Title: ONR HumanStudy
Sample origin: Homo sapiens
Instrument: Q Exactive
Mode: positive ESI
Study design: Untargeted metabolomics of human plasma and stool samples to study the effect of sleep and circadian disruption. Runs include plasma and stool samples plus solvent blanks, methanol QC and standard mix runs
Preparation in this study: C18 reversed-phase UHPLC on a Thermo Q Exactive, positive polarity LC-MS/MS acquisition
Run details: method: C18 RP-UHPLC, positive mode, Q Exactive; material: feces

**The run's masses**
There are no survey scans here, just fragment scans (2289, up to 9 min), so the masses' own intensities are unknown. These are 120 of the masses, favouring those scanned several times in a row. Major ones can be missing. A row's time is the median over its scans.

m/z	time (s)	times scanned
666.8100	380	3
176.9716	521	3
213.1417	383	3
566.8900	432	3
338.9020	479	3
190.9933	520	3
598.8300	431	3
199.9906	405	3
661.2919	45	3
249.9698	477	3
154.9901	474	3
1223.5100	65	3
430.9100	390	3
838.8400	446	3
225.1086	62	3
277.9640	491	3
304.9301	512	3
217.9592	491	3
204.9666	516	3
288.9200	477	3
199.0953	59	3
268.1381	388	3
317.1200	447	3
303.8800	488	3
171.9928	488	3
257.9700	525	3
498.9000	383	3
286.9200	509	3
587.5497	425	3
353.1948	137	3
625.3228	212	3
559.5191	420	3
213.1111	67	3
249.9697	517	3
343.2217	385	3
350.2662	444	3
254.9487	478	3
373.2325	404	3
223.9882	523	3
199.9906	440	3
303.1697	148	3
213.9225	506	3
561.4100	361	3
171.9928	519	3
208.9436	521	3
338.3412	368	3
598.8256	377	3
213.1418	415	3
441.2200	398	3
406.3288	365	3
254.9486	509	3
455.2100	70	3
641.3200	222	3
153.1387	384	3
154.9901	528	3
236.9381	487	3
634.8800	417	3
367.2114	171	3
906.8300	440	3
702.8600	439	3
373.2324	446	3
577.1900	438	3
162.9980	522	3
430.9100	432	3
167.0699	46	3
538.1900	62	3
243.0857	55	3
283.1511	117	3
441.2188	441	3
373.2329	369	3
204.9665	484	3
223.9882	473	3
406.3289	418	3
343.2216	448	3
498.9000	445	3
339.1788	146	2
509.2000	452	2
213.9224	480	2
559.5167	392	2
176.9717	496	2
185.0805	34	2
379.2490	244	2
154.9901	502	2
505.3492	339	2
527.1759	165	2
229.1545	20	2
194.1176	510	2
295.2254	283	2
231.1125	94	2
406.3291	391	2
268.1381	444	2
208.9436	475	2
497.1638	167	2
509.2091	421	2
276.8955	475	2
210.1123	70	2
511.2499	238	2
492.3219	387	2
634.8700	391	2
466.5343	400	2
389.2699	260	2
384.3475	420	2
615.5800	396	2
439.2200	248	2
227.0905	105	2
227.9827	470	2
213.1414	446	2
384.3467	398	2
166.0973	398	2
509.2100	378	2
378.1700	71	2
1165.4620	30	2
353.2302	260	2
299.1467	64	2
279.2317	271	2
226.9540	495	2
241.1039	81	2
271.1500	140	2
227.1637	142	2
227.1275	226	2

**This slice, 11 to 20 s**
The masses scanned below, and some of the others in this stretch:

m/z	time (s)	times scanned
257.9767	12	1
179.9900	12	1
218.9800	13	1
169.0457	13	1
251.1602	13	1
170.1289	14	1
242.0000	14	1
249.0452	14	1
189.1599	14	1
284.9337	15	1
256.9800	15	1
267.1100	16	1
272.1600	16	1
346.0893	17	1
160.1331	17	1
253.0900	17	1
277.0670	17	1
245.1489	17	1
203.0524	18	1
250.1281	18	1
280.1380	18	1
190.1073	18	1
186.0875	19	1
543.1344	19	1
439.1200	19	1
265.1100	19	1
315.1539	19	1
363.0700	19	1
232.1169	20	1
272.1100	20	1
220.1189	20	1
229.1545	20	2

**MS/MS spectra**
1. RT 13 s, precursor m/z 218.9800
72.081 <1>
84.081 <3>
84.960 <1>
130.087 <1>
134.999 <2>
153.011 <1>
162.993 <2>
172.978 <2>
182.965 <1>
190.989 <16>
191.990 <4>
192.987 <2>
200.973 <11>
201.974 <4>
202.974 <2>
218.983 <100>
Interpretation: Likely iron adduct ion: FeC9H9NS+. This scan alone may not settle the call.

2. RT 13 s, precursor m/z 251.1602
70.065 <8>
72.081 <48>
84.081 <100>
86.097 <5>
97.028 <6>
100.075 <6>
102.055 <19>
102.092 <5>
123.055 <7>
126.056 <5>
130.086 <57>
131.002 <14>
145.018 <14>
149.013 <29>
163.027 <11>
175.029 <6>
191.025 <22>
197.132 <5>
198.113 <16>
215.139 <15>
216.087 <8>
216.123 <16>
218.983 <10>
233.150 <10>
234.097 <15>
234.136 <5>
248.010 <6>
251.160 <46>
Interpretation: C10H23N2O5+; most likely C10H22N2O5 as [M+H]+. No structure assigned.
Annotated peaks: 70.065 C4H8N+; 72.081 C4H10N+; 84.081 C5H10N+; 86.097 C5H12N+; 97.028 C5H5O2+; 100.075 C5H10NO+; 102.055 C4H8NO2+; 102.092 C5H12NO+; 123.055 C6H7N2O+; 130.086 C6H12NO2+; 198.113 C10H16NO3+; 215.139 C10H19N2O3+; 216.123 C10H18NO4+; 233.150 C10H21N2O4+; 251.160 C10H23N2O5+ (precursor)

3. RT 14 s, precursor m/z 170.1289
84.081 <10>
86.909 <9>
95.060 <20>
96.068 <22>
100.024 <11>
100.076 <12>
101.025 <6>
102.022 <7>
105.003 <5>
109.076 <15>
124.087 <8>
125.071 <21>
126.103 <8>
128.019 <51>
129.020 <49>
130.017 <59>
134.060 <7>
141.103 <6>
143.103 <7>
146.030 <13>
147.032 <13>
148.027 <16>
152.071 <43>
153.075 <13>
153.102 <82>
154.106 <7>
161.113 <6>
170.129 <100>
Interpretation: C8H16N3O+; most likely C8H15N3O as [M+H]+. No structure assigned.

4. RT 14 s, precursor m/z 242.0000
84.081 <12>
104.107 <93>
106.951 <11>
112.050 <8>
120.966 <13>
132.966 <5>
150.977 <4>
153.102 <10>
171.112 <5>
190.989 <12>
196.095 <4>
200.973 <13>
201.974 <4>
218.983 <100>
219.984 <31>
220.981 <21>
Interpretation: Likely inorganic or metal-containing ion.

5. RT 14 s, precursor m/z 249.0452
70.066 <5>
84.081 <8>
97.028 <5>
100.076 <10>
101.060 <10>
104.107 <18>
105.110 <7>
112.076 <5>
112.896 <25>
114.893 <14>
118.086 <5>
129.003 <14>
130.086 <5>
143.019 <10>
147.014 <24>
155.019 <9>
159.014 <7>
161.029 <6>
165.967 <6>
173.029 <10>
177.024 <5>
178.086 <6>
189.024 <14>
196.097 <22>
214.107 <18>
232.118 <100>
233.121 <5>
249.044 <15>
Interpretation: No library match. No confident formula. Neutral losses: C2H4O2 to 189.024.

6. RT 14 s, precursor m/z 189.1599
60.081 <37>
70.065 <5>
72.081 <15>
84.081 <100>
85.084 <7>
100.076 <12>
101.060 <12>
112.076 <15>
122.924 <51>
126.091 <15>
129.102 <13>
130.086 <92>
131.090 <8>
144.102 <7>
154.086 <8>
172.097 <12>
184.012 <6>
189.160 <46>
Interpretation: The ion is C9H21N2O2+. Likely class: Carboxylic acids and derivatives.
Annotated peaks: 60.081 C3H10N+; 70.065 C4H8N+; 72.081 C4H10N+; 84.081 C5H10N+; 100.076 C5H10NO+; 101.060 C5H9O2+; 112.076 C6H10NO+; 126.091 C7H12NO+; 129.102 C6H13N2O+; 130.086 C6H12NO2+; 144.102 C7H14NO2+; 189.160 C9H21N2O2+ (precursor)

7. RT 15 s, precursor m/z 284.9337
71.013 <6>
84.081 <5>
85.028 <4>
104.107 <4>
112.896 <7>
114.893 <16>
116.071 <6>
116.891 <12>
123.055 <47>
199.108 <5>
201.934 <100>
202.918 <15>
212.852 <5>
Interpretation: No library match. No confident formula. Low-mass fragments fit 84.081 C5H10N+, 71.013 C3H3O2+.

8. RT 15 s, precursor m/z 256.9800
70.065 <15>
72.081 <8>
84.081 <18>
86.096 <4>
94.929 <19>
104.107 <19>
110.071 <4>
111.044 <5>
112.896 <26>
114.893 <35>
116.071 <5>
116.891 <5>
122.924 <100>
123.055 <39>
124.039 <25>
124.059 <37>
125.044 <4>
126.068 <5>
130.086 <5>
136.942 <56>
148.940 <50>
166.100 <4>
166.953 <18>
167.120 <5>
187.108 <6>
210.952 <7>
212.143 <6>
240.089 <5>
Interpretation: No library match. No confident formula.

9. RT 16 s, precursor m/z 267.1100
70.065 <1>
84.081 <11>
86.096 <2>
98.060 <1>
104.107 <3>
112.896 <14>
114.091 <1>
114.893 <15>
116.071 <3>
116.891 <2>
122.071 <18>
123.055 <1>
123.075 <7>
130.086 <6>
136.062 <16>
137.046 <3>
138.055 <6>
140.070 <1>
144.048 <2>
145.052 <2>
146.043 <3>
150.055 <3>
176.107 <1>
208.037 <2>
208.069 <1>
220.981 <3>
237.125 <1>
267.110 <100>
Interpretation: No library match. No confident formula. Low-mass fragments fit 116.071 C5H10NO2+, 104.107 C5H14NO+, 86.096 C5H12N+, 84.081 C5H10N+, 70.065 C4H8N+. Commonly read as 104.107 (choline), 84.081 (lysine or pipecolate immonium), though other structures fit.

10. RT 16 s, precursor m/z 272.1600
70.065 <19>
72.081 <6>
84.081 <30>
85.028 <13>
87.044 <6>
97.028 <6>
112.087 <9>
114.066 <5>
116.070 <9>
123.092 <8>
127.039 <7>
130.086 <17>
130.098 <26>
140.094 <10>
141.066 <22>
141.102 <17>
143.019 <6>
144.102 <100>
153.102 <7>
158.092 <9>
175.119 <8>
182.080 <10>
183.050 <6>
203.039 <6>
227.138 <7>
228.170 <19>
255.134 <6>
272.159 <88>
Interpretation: C12H22N3O4+; most likely C12H21N3O4 as [M+H]+. No structure assigned.
Annotated peaks: 70.065 C4H8N+; 72.081 C4H10N+; 84.081 C5H10N+; 85.028 C4H5O2+; 87.044 C4H7O2+; 97.028 C5H5O2+; 112.087 C5H10N3+; 114.066 C4H8N3O+; 116.070 C5H10NO2+; 127.039 C6H7O3+; 130.086 C6H12NO2+; 130.098 C5H12N3O+; 141.066 C6H9N2O2+; 141.102 C7H13N2O+; 144.102 C7H14NO2+; 153.102 C8H13N2O+; 158.092 C6H12N3O2+; 182.080 C9H12NO3+; 227.138 C11H19N2O3+; 228.170 C11H22N3O2+; 255.134 C12H19N2O4+; 272.159 C12H22N3O4+ (precursor)

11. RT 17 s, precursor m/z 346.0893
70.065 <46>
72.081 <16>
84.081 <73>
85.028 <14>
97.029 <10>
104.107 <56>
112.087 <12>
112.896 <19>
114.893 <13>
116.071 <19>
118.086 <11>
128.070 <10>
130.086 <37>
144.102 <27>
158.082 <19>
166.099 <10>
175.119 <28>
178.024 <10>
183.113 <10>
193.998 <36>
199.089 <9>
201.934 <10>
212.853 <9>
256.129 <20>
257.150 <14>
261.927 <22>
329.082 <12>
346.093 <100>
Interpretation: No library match. No confident formula. Low-mass fragments fit 130.086 C6H12NO2+, 118.086 C5H12NO2+, 116.071 C5H10NO2+, 104.107 C5H14NO+, 97.029 C5H5O2+, 85.028 C4H5O2+, 84.081 C5H10N+, 72.081 C4H10N+, 70.065 C4H8N+. Commonly read as 104.107 (choline), 84.081 (lysine or pipecolate immonium), 70.065 (proline immonium), though other structures fit.

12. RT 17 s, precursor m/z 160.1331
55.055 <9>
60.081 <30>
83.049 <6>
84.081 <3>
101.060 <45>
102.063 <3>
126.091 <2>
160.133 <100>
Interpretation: The ion is C8H18NO2+.
Annotated peaks: 55.055 C4H7+; 60.081 C3H10N+; 83.049 C5H7O+; 84.081 C5H10N+; 101.060 C5H9O2+; 126.091 C7H12NO+; 160.133 C8H18NO2+ (precursor)

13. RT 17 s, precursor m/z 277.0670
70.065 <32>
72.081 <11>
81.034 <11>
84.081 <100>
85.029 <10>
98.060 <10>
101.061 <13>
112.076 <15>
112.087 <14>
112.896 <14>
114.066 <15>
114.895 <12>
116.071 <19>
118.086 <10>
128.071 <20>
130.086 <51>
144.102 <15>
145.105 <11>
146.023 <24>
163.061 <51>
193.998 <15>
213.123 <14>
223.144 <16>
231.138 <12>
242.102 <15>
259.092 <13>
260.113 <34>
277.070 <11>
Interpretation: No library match. Ranked ion formulas (unconfirmed): C10H17N2O3S2+ 0.15. Low-mass fragments fit 118.086 C5H12NO2+, 116.071 C5H10NO2+, 85.029 C4H5O2+, 81.034 C5H5O+, 72.081 C4H10N+, 70.065 C4H8N+. Commonly read as 70.065 (proline immonium), though other structures fit.

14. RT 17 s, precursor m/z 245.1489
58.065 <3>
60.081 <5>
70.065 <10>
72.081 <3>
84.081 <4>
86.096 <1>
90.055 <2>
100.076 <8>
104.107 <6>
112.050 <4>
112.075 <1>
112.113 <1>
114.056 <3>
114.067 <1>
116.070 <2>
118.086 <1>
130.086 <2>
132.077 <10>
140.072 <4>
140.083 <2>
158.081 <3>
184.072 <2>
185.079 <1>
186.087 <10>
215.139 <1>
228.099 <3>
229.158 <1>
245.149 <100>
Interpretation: The ion is C11H21N2O4+.
Annotated peaks: 58.065 C3H8N+; 60.081 C3H10N+; 70.065 C4H8N+; 72.081 C4H10N+; 84.081 C5H10N+; 86.096 C5H12N+; 90.055 C3H8NO2+; 100.076 C5H10NO+; 104.107 C5H14NO+; 112.075 C6H10NO+; 116.070 C5H10NO2+; 118.086 C5H12NO2+; 130.086 C6H12NO2+; 158.081 C7H12NO3+; 215.139 C10H19N2O3+; 245.149 C11H21N2O4+ (precursor)

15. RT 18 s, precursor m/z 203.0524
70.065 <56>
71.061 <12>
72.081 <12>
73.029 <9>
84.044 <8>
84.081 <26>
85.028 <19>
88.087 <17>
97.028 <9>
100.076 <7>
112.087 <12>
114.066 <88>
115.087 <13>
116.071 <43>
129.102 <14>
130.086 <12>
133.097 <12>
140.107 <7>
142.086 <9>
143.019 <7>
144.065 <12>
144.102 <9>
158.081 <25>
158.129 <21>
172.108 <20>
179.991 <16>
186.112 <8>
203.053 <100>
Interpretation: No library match. No confident formula. Low-mass fragments fit 84.044 C4H6NO+, 73.029 C3H5O2+, 71.061 C3H7N2+.

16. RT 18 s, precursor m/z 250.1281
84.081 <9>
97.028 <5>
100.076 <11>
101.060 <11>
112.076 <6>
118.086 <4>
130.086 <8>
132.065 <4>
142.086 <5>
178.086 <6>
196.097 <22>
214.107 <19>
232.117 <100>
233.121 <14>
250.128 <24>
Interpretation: Level 3: related to the [M+H]+ ion of a known compound, CC(CO)NC(C=O)C(O)C(O)C(O)CO, with +C (+12.0000 Da). So [M+H]+ of C10H19NO6. The scaffold is a hypothesis.
Annotated peaks: 84.081 C5H10N+; 97.028 C5H5O2+; 100.076 C5H10NO+; 112.076 C6H10NO+; 118.086 C5H12NO2+; 130.086 C6H12NO2+; 142.086 C7H12NO2+; 178.086 C10H12NO2+; 196.097 C10H14NO3+; 214.107 C10H16NO4+; 232.117 C10H18NO5+; 250.128 C10H20NO6+ (precursor)

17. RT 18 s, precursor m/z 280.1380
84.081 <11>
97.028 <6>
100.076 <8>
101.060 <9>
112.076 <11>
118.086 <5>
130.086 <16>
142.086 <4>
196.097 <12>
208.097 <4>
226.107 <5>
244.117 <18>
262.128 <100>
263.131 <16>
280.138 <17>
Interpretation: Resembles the [M+H]+ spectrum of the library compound (CC(CO)NC(C=O)C(O)C(O)C(O)CO, m/z 238.1285); the precursor differs by +C2H2O. That gives C11H21NO7 ([M+H]+). The scaffold is a hypothesis.
Annotated peaks: 84.081 C5H10N+; 97.028 C5H5O2+; 100.076 C5H10NO+; 112.076 C6H10NO+; 118.086 C5H12NO2+; 130.086 C6H12NO2+; 142.086 C7H12NO2+; 196.097 C10H14NO3+; 208.097 C11H14NO3+; 226.107 C11H16NO4+; 244.117 C11H18NO5+; 262.128 C11H20NO6+; 280.138 C11H22NO7+ (precursor)

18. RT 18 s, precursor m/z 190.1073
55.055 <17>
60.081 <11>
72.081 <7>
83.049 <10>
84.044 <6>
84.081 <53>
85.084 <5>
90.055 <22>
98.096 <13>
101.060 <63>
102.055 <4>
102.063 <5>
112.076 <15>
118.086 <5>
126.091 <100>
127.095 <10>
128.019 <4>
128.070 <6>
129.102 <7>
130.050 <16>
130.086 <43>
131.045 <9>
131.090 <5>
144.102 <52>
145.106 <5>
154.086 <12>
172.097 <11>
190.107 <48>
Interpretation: The ion is C8H16NO4+. Likely class: Carboxylic acids and derivatives. This scan alone may not settle the call.
Annotated peaks: 55.055 C4H7+; 60.081 C3H10N+; 72.081 C4H10N+; 83.049 C5H7O+; 84.044 C4H6NO+; 84.081 C5H10N+; 90.055 C3H8NO2+; 98.096 C6H12N+; 101.060 C5H9O2+; 102.055 C4H8NO2+; 112.076 C6H10NO+; 118.086 C5H12NO2+; 126.091 C7H12NO+; 128.070 C6H10NO2+; 130.050 C5H8NO3+; 130.086 C6H12NO2+; 144.102 C7H14NO2+; 154.086 C8H12NO2+; 172.097 C8H14NO3+; 190.107 C8H16NO4+ (precursor)

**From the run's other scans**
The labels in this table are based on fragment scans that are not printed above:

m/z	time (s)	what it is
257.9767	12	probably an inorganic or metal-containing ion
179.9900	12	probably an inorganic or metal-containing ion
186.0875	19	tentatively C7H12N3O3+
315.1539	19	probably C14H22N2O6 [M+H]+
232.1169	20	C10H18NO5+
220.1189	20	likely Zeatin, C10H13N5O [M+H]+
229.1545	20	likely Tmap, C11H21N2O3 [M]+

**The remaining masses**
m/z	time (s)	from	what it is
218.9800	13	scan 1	probably an iron adduct ion
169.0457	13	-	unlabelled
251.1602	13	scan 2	probably C10H22N2O5 [M+H]+
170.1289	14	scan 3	probably C8H15N3O [M+H]+
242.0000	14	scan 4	probably an inorganic or metal-containing ion
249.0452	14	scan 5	unlabelled
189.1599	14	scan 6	C9H21N2O2+
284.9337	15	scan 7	unlabelled
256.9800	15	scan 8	unlabelled
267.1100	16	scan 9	unlabelled
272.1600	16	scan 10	probably C12H21N3O4 [M+H]+
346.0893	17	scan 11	unlabelled
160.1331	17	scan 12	C8H18NO2+
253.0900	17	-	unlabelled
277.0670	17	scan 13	unlabelled
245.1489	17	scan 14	C11H21N2O4+
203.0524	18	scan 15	unlabelled
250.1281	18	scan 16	probably C10H19NO6 [M+H]+
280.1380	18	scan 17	probably C11H21NO7 [M+H]+
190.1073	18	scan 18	probably C8H16NO4+
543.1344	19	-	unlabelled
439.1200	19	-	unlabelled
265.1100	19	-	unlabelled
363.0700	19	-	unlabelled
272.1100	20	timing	probably [M+Na]+ of the molecule that gives 250.1281 (C10H19NO6)

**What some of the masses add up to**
- At 18 s, 2 masses probably come from one molecule, C10H19NO6: 250.1281 [M+H]+ and 272.1100 [M+Na]+.